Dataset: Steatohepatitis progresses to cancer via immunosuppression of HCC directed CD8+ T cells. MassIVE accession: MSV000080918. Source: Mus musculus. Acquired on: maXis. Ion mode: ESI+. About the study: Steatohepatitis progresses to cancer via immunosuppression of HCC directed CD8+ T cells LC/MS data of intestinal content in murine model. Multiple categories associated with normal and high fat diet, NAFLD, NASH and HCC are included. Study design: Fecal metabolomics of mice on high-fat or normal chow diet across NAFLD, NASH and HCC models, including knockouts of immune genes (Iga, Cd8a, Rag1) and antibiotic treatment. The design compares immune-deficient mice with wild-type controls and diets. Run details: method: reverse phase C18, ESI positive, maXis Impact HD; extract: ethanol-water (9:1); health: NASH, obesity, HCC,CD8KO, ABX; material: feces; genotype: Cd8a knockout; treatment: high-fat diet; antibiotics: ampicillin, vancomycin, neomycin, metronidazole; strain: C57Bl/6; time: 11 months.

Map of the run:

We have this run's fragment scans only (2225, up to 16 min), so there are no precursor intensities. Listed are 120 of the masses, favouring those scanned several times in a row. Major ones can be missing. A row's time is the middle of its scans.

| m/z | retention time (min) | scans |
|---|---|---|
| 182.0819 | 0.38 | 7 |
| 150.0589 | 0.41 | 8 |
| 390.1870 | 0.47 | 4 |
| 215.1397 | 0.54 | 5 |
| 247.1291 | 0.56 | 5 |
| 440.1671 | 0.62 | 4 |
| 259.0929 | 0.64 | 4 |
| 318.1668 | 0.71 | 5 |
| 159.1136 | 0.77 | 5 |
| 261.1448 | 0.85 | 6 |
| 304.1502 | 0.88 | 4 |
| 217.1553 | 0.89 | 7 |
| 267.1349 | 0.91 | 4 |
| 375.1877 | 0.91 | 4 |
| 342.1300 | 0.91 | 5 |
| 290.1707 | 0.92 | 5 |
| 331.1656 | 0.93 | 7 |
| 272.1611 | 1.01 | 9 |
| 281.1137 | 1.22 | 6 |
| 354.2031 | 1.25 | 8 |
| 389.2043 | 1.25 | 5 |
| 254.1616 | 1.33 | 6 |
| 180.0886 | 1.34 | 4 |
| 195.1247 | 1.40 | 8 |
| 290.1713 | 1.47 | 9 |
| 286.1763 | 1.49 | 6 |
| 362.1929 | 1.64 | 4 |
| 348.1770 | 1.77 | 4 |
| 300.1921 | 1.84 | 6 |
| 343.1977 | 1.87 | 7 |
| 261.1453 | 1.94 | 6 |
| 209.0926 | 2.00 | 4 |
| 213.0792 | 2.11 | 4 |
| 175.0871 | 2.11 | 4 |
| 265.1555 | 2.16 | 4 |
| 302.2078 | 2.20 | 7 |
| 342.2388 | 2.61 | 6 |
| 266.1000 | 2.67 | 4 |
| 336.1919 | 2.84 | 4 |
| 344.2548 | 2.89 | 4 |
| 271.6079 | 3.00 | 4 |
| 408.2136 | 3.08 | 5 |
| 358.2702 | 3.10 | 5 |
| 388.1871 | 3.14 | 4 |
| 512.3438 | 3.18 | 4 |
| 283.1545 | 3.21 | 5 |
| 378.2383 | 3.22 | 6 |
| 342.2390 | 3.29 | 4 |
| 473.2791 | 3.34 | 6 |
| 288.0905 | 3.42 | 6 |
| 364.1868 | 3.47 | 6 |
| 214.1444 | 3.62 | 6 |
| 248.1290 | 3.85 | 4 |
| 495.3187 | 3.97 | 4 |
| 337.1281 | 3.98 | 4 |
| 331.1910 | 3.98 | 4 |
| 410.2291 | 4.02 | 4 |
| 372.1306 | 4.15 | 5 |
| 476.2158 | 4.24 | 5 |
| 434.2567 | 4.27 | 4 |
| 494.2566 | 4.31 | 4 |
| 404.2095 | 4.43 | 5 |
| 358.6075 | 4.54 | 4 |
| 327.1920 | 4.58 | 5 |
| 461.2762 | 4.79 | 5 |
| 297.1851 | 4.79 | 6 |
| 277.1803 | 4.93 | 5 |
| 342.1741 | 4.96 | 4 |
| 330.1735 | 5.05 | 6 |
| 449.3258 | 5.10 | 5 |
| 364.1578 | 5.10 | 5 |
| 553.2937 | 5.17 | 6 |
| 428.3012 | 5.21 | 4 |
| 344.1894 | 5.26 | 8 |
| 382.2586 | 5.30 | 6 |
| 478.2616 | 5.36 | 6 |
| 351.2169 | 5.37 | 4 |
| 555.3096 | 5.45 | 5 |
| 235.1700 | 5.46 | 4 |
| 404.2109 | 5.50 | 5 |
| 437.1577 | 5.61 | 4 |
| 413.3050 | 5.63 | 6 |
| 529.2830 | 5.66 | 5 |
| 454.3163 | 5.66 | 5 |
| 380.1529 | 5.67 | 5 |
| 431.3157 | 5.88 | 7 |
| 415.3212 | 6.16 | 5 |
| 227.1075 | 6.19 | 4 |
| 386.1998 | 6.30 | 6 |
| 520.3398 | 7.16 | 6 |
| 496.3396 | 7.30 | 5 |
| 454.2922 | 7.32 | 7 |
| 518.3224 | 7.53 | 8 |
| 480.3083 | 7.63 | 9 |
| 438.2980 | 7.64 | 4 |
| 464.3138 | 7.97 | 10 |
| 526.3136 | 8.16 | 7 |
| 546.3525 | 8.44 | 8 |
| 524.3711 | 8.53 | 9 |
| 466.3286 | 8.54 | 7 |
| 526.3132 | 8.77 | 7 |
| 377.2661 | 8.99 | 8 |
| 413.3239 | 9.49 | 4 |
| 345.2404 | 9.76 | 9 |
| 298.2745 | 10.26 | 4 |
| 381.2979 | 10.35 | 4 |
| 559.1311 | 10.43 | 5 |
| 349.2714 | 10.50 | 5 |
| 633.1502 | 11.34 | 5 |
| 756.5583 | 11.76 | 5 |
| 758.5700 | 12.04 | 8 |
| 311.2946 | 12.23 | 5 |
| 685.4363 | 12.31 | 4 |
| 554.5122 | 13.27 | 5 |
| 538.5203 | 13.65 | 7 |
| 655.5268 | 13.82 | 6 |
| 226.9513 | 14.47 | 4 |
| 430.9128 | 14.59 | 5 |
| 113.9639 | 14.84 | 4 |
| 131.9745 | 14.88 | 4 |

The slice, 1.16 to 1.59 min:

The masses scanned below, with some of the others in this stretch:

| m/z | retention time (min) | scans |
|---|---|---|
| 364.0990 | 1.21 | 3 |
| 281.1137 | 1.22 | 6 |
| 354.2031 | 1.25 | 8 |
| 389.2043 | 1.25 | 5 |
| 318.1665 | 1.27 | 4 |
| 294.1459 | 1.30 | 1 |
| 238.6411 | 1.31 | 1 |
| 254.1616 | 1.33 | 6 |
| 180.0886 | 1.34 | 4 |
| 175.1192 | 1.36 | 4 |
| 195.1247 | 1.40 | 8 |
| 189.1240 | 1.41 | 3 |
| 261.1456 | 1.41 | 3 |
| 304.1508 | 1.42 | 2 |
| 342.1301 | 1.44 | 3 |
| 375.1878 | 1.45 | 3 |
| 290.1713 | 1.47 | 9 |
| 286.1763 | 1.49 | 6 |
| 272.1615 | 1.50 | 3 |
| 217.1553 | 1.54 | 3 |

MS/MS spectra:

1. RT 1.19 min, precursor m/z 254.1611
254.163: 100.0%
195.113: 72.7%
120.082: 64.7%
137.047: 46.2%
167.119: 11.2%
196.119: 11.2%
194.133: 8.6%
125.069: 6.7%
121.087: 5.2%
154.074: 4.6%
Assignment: Tentatively Verpacamide A, NC(N)=NCCCC1NC(=O)C2CCCN2C1=O or a related isomer (C11H19N5O2, [M+H]+). Estimated probability 0.53.
Peak assignments: m/z 254.163 C11H20N5O2+ (precursor) | m/z 195.113 C10H15N2O2+ loss of CH5N3 | m/z 167.119 C9H15N2O+ loss of C2H5N3O | m/z 137.047 C5H5N4O+ | m/z 120.082 C8H10N+

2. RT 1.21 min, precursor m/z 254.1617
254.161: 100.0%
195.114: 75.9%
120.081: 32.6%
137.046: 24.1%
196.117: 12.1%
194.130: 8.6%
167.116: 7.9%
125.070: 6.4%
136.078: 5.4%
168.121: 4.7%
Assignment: Tentatively Verpacamide A, NC(N)=NCCCC1NC(=O)C2CCCN2C1=O or a related isomer (C11H19N5O2, [M+H]+). Estimated probability 0.53. Likely class: Carboxylic acids and derivatives.
Peak assignments: m/z 254.161 C11H20N5O2+ (precursor) | m/z 195.114 C10H15N2O2+ loss of CH5N3 | m/z 194.130 C10H16N3O+ loss of CH4N2O | m/z 137.046 C5H5N4O+ | m/z 125.070 C6H9N2O+ | m/z 120.081 C8H10N+

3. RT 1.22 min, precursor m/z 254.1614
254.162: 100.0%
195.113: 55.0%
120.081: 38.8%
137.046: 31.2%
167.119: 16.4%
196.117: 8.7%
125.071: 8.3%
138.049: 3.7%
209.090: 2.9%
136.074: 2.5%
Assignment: Tentatively Verpacamide A, NC(N)=NCCCC1NC(=O)C2CCCN2C1=O or a related isomer (C11H19N5O2, [M+H]+). Estimated probability 0.51. Likely class: Carboxylic acids and derivatives.
Peak assignments: m/z 254.162 C11H20N5O2+ (precursor) | m/z 195.113 C10H15N2O2+ loss of CH5N3 | m/z 167.119 C9H15N2O+ loss of C2H5N3O | m/z 137.046 C5H5N4O+ | m/z 125.071 C6H9N2O+ | m/z 120.081 C8H10N+

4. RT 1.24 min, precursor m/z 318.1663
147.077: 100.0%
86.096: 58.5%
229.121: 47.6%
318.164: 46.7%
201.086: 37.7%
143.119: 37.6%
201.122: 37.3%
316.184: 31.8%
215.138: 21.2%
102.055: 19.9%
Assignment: Ion C13H24N3O6+, likely [M+H]+ of C13H23N3O6; structure open. This scan alone may not settle the call. Estimated probability 0.85.
Peak assignments: m/z 318.164 C13H24N3O6+ (precursor) | m/z 215.138 C10H19N2O3+ | m/z 201.122 C9H17N2O3+ | m/z 201.086 C8H13N2O4+ | m/z 147.077 C5H11N2O3+ | m/z 143.119 C7H15N2O+ | m/z 102.055 C4H8NO2+ | m/z 86.096 C5H12N+

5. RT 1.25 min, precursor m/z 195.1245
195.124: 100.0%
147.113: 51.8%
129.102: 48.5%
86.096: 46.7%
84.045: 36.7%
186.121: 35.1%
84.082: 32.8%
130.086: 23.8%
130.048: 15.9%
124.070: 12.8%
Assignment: Low-mass fragments fit 86.096 C5H12N+, 84.082 C5H10N+, 84.045 C4H6NO+.

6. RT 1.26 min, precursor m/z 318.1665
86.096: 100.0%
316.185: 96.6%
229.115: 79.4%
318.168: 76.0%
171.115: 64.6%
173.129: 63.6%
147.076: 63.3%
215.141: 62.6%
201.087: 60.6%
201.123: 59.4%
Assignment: Ion C13H24N3O6+, likely [M+H]+ of C13H23N3O6; structure open. This scan alone may not settle the call. Estimated probability 0.86.
Peak assignments: m/z 318.168 C13H24N3O6+ (precursor) | m/z 215.141 C10H19N2O3+ | m/z 201.123 C9H17N2O3+ | m/z 201.087 C8H13N2O4+ | m/z 173.129 C8H17N2O2+ | m/z 147.076 C5H11N2O3+ | m/z 86.096 C5H12N+

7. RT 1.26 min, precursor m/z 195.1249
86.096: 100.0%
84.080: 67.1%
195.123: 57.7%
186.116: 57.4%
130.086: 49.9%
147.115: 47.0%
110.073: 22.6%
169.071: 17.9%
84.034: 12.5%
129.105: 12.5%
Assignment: Low-mass fragments fit 86.096 C5H12N+, 84.080 C5H10N+.

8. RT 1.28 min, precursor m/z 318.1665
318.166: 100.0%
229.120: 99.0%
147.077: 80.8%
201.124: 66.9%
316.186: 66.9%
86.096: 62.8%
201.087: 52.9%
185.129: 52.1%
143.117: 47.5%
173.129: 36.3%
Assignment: Tentative composition C13H24N3O6+. Estimated probability 0.55.
Ranked candidates for C13H23N3O6 [M+H]+: 0.07 Val-Glu-Ala, CC(NC(=O)C(CCC(=O)O)NC(=O)C(N)C(C)C)C(=O)O | 0.05 Gly-Leu-Glu, CC(C)CC(NC(=O)CN)C(=O)NC(CCC(=O)O)C(=O)O | 0.03 CC(C)C(NC(=O)C(N)CCC(=O)O)C(=O)NCCC(=O)O | 0.85 none of these
Peak assignments: m/z 318.166 C13H24N3O6+ (precursor) | m/z 229.120 C10H17N2O4+ loss of C3H7NO2 | m/z 201.124 C9H17N2O3+ | m/z 201.087 C8H13N2O4+ | m/z 185.129 C9H17N2O2+ | m/z 173.129 C8H17N2O2+ | m/z 147.077 C5H11N2O3+ | m/z 143.117 C7H15N2O+ | m/z 86.096 C5H12N+

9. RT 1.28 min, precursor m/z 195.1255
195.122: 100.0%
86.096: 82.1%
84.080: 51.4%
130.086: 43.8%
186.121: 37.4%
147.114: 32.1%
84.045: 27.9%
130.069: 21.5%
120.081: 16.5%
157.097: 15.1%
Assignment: Tentative formulas, best first: C9H15N4O+, score 0.39. Low-mass fragments fit 86.096 C5H12N+, 84.045 C4H6NO+.

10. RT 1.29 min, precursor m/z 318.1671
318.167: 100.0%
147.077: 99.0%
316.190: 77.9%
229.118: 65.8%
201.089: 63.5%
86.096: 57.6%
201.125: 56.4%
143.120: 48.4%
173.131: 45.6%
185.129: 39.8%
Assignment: Ion C13H24N3O6+, likely [M+H]+ of C13H23N3O6; structure open. This scan alone may not settle the call. Estimated probability 0.85.
Peak assignments: m/z 318.167 C13H24N3O6+ (precursor) | m/z 229.118 C10H17N2O4+ loss of C3H7NO2 | m/z 201.125 C9H17N2O3+ | m/z 185.129 C9H17N2O2+ | m/z 147.077 C5H11N2O3+ | m/z 86.096 C5H12N+

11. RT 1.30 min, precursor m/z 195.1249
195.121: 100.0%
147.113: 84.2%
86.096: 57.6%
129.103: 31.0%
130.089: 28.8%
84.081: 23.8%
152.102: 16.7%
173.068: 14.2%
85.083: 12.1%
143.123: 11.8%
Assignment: Low-mass fragments fit 86.096 C5H12N+, 84.081 C5H10N+.

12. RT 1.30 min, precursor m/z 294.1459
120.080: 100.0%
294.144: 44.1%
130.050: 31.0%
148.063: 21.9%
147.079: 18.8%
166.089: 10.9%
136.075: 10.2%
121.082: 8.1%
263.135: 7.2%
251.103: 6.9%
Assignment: Tentatively Phe-Gln, NC(=O)CCC(NC(=O)C(N)Cc1ccccc1)C(=O)O or a related isomer (C14H19N3O4, [M+H]+). Estimated probability 0.58.
Ranked candidates for C14H19N3O4 [M+H]+: 0.21 Phe-Gln, NC(=O)CCC(NC(=O)C(N)Cc1ccccc1)C(=O)O | 0.79 none of these
Peak assignments: m/z 294.144 C14H20N3O4+ (precursor) | m/z 251.103 C12H15N2O4+ loss of C2H5N | m/z 136.075 C8H10NO+ | m/z 130.050 C5H8NO3+ | m/z 120.080 C8H10N+

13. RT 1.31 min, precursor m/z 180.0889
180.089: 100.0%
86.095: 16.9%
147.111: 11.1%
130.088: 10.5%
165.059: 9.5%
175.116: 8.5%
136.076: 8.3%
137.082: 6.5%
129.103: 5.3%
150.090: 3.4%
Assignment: Losses from the precursor: HNCO to 137.082. Low-mass fragments fit 130.088 C6H12NO2+, 86.095 C5H12N+.

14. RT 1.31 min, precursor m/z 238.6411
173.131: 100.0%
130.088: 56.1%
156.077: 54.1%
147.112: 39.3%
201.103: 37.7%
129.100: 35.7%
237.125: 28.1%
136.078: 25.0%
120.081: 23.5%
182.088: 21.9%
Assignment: No confident match or formula.

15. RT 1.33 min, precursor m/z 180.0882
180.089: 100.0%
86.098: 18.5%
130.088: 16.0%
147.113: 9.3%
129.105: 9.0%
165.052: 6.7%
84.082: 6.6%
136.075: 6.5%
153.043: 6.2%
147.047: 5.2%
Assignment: No annotation.

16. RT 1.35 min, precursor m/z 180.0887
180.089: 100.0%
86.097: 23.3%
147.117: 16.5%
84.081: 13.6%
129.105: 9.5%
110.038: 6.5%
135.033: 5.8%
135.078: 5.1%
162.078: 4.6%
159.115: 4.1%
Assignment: Losses from the precursor: H2O to 162.078. Low-mass fragments fit 86.097 C5H12N+, 84.081 C5H10N+.

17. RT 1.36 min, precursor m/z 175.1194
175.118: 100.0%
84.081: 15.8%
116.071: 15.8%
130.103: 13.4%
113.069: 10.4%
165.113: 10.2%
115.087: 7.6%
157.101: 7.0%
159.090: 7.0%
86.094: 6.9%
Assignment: Tentatively Arginine, NC(N)=NCCCC(N)C(=O)O (C6H14N4O2, [M+H]+).

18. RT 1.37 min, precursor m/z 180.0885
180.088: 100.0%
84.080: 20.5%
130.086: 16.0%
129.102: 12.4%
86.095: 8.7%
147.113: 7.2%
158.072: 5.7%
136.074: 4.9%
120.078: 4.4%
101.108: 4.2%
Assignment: Tentative composition C7H10N5O+. The call may need more than this one scan.

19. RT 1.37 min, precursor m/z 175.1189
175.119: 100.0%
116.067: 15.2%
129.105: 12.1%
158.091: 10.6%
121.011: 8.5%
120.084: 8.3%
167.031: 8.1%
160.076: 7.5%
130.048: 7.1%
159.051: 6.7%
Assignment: Tentative composition C6H15N4O2+. The call may need more than this one scan.

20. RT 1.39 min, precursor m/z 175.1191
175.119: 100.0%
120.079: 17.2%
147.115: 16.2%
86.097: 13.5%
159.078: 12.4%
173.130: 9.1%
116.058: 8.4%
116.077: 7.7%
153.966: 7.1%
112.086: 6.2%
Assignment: Tentative composition C6H15N4O2+. The call may need more than this one scan.

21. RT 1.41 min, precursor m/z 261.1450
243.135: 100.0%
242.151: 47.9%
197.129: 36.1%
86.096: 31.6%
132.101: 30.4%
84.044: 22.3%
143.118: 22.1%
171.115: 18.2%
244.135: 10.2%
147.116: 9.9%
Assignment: Ion C11H21N2O5+, likely [M+H]+ of C11H20N2O5; structure open. Estimated probability 0.97.
Ranked candidates for C11H20N2O5 [M+H]+: 0.17 Glu-Leu, CC(C)CC(NC(=O)C(N)CCC(=O)O)C(=O)O | 0.14 glutamylisoleucine, CCC(C)C(NC(=O)C(N)CCC(=O)O)C(=O)O | 0.05 gamma-Glutamylleucine, CC(C)CC(NC(=O)CCC(N)C(=O)O)C(=O)O | 0.64 none of these
Peak assignments: m/z 243.135 C11H19N2O4+ loss of H2O | m/z 197.129 C10H17N2O2+ loss of CH2O2 + H2O | m/z 143.118 C7H15N2O+ | m/z 132.101 C6H14NO2+ | m/z 86.096 C5H12N+ | m/z 84.044 C4H6NO+

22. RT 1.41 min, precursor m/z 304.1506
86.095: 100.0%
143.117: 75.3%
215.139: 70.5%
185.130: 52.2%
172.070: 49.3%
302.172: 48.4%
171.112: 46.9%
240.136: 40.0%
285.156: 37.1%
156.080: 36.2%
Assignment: Tentative formulas, best first: C12H22N3O6+, score 0.74. The first would be C12H21N3O6 as [M+H]+. Under C12H22N3O6+: fragments: 240.136 C11H18N3O3+, 215.139 C10H19N2O3+, 172.070 C6H10N3O3+, 171.112 C8H15N2O2+, 156.080 C11H10N+, 143.117 C7H15N2O+, 86.095 C5H12N+. Losses from the precursor: CH2O2 + H2O to 240.136.

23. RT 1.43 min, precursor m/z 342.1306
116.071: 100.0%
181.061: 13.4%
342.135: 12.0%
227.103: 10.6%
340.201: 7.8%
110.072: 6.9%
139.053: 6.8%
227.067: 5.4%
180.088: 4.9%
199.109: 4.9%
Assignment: Tentative composition C14H20N3O7+. Estimated probability 0.53.
Ranked candidates: 0.09 Glu-Asp-Pro, NC(CCC(=O)O)C(=O)NC(CC(=O)O)C(=O)N1CCCC1C(=O)O as [M+H-H2O]+ | 0.03 O=C(O)CC(NC(=O)C1CCC(=O)N1)C(=O)N1CCCC1C(=O)O as [M+H]+ (in silico) | 0.88 none of these
Peak assignments: m/z 227.103 C10H15N2O4+ | m/z 227.067 C9H11N2O5+ | m/z 199.109 C9H15N2O3+ | m/z 181.061 C8H9N2O3+ | m/z 180.088 C6H14NO5+ | m/z 139.053 C11H7+ | m/z 116.071 C5H10NO2+ | m/z 110.072 C5H8N3+

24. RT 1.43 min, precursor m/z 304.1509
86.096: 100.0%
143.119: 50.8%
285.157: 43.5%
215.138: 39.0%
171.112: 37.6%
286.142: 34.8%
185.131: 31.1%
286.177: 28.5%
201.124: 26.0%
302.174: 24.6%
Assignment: Losses from the precursor: H2O to 286.142. Low-mass fragments fit 143.119 C7H15N2O+, 86.096 C5H12N+.

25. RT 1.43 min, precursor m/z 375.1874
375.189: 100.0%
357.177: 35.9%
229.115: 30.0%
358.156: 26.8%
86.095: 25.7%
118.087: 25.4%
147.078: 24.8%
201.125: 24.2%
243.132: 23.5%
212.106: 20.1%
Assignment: Tentative composition C15H27N4O7+. This scan alone may not settle the call. Estimated probability 0.81.
Peak assignments: m/z 375.189 C15H27N4O7+ (precursor) | m/z 357.177 C15H25N4O6+ loss of H2O | m/z 243.132 C11H19N2O4+ | m/z 229.115 C5H17N4O6+ | m/z 212.106 C14H14NO+ | m/z 201.125 C9H17N2O3+ | m/z 147.078 C5H11N2O3+ | m/z 118.087 C5H12NO2+ | m/z 86.095 C5H12N+

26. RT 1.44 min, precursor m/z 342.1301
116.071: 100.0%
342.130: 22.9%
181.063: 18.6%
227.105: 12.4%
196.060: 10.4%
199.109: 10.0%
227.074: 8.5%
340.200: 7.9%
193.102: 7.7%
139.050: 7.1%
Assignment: Tentative composition C14H20N3O7+. Estimated probability 0.53.
Ranked candidates: 0.09 Glu-Asp-Pro, NC(CCC(=O)O)C(=O)NC(CC(=O)O)C(=O)N1CCCC1C(=O)O as [M+H-H2O]+ | 0.03 O=C(O)CC(NC(=O)C1CCC(=O)N1)C(=O)N1CCCC1C(=O)O as [M+H]+ (in silico) | 0.88 none of these
Peak assignments: m/z 342.130 C14H20N3O7+ (precursor) | m/z 199.109 C9H15N2O3+ | m/z 196.060 C9H10NO4+ | m/z 139.050 C6H7N2O2+ | m/z 116.071 C5H10NO2+

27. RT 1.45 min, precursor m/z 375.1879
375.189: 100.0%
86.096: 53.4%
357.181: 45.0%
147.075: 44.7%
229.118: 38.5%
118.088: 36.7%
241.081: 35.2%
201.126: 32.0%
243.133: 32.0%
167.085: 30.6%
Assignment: Tentative composition C15H27N4O7+. This scan alone may not settle the call. Estimated probability 0.77.
Peak assignments: m/z 375.189 C15H27N4O7+ (precursor) | m/z 243.133 C11H19N2O4+ | m/z 241.081 C10H13N2O5+ | m/z 229.118 C10H17N2O4+ | m/z 167.085 C13H11+ | m/z 147.075 C5H11N2O3+ | m/z 86.096 C5H12N+

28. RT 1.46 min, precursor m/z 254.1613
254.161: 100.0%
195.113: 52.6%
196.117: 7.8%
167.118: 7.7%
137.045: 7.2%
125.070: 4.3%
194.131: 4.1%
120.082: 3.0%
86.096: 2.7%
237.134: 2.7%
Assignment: Ion C11H20N5O2+, likely [M+H]+ of C11H19N5O2; structure open. Estimated probability 0.95.
Ranked candidates for C11H19N5O2 [M+H]+: 0.49 Verpacamide A, NC(N)=NCCCC1NC(=O)C2CCCN2C1=O | 0.51 none of these
Peak assignments: m/z 254.161 C11H20N5O2+ (precursor) | m/z 237.134 C11H17N4O2+ loss of NH3 | m/z 195.113 C10H15N2O2+ loss of CH5N3 | m/z 167.118 C9H15N2O+ loss of C2H5N3O | m/z 137.045 C5H5N4O+ | m/z 125.070 C6H9N2O+ | m/z 120.082 C8H10N+ | m/z 86.096 C5H12N+

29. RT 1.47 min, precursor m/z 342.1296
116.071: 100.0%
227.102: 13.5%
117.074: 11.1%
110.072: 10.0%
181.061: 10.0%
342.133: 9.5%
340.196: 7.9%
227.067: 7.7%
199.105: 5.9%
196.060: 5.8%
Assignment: Tentative composition C14H20N3O7+. Estimated probability 0.53.
Ranked candidates: 0.09 Glu-Asp-Pro, NC(CCC(=O)O)C(=O)NC(CC(=O)O)C(=O)N1CCCC1C(=O)O as [M+H-H2O]+ | 0.03 O=C(O)CC(NC(=O)C1CCC(=O)N1)C(=O)N1CCCC1C(=O)O as [M+H]+ (in silico) | 0.88 none of these
Peak assignments: m/z 342.133 C14H20N3O7+ (precursor) | m/z 227.102 C10H15N2O4+ | m/z 227.067 C9H11N2O5+ | m/z 199.105 C9H15N2O3+ | m/z 196.060 C9H10NO4+ | m/z 181.061 C8H9N2O3+ | m/z 116.071 C5H10NO2+ | m/z 110.072 C5H8N3+

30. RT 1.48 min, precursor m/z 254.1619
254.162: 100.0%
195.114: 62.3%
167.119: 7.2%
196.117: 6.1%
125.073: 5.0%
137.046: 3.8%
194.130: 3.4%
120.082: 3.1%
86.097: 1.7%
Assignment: Ion C11H20N5O2+, likely [M+H]+ of C11H19N5O2; structure open. Estimated probability 0.96.
Ranked candidates for C11H19N5O2 [M+H]+: 0.50 Verpacamide A, NC(N)=NCCCC1NC(=O)C2CCCN2C1=O | 0.50 none of these
Peak assignments: m/z 254.162 C11H20N5O2+ (precursor) | m/z 195.114 C10H15N2O2+ loss of CH5N3 | m/z 194.130 C10H16N3O+ loss of CH4N2O | m/z 167.119 C9H15N2O+ loss of C2H5N3O | m/z 137.046 C5H5N4O+ | m/z 120.082 C8H10N+

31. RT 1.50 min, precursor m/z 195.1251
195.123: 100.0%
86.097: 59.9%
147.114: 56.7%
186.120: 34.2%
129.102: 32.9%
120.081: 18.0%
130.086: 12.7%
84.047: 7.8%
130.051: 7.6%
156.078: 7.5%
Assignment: Low-mass fragments fit 120.081 C8H10N+, 86.097 C5H12N+.

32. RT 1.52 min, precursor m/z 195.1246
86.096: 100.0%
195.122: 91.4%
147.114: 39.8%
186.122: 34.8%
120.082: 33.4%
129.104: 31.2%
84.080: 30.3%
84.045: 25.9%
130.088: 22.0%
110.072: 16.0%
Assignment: Low-mass fragments fit 130.088 C6H12NO2+, 86.096 C5H12N+, 84.080 C5H10N+, 84.045 C4H6NO+.

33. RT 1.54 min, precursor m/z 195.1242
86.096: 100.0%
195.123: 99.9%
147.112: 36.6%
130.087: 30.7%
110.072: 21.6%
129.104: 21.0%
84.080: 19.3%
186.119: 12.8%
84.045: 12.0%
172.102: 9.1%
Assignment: Low-mass fragments fit 86.096 C5H12N+, 84.080 C5H10N+.

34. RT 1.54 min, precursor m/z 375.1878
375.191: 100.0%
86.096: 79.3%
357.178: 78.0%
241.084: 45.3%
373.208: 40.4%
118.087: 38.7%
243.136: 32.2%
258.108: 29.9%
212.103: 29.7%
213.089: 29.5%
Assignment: Ion C15H27N4O7+, likely [M+H]+ of C15H26N4O7; structure open. This scan alone may not settle the call. Estimated probability 0.85.
Ranked candidates for C15H26N4O7 [M+H]+: 0.28 Gln-Glu-Val, CC(C)C(NC(=O)C(CCC(=O)O)NC(=O)C(N)CCC(N)=O)C(=O)O | 0.07 Glu-Gln-Val, CC(C)C(NC(=O)C(CCC(N)=O)NC(=O)C(N)CCC(=O)O)C(=O)O | 0.65 none of these
Peak assignments: m/z 375.191 C15H27N4O7+ (precursor) | m/z 357.178 C15H25N4O6+ loss of H2O | m/z 258.108 C10H16N3O5+ | m/z 212.103 C9H14N3O3+ | m/z 118.087 C5H12NO2+ | m/z 86.096 C5H12N+

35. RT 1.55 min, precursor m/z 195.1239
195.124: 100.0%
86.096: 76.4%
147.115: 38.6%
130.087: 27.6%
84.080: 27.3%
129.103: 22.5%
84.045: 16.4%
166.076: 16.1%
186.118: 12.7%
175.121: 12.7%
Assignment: Low-mass fragments fit 86.096 C5H12N+, 84.080 C5H10N+, 84.045 C4H6NO+.

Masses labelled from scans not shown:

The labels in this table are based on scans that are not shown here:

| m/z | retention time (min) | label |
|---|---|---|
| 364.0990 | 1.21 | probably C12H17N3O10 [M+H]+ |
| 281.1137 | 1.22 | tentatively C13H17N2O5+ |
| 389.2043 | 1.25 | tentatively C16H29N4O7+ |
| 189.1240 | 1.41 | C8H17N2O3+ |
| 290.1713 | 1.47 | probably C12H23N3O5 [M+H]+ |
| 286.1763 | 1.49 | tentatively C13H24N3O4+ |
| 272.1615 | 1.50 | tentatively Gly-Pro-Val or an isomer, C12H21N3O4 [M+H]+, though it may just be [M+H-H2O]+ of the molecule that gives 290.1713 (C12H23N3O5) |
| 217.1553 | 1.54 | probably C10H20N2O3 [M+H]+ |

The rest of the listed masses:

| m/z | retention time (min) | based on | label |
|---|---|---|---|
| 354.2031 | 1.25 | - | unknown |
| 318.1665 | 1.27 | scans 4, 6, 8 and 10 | probably C13H23N3O6 [M+H]+ |
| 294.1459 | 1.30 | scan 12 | tentatively Phe-Gln or an isomer, C14H19N3O4 [M+H]+ |
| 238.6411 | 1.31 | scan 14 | unknown |
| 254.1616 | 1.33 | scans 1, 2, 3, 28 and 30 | tentatively Verpacamide A or an isomer, C11H19N5O2 [M+H]+ |
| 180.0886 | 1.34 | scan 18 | tentatively C7H10N5O+ |
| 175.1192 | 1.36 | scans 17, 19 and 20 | tentatively Arginine, C6H14N4O2 [M+H]+ |
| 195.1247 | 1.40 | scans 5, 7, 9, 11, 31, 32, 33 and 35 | unknown |
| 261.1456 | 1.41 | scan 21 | probably C11H20N2O5 [M+H]+ |
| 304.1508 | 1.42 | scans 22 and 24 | unknown |
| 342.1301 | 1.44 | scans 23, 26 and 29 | tentatively C14H20N3O7+ |
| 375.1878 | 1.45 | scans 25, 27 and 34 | probably C15H26N4O7 [M+H]+ |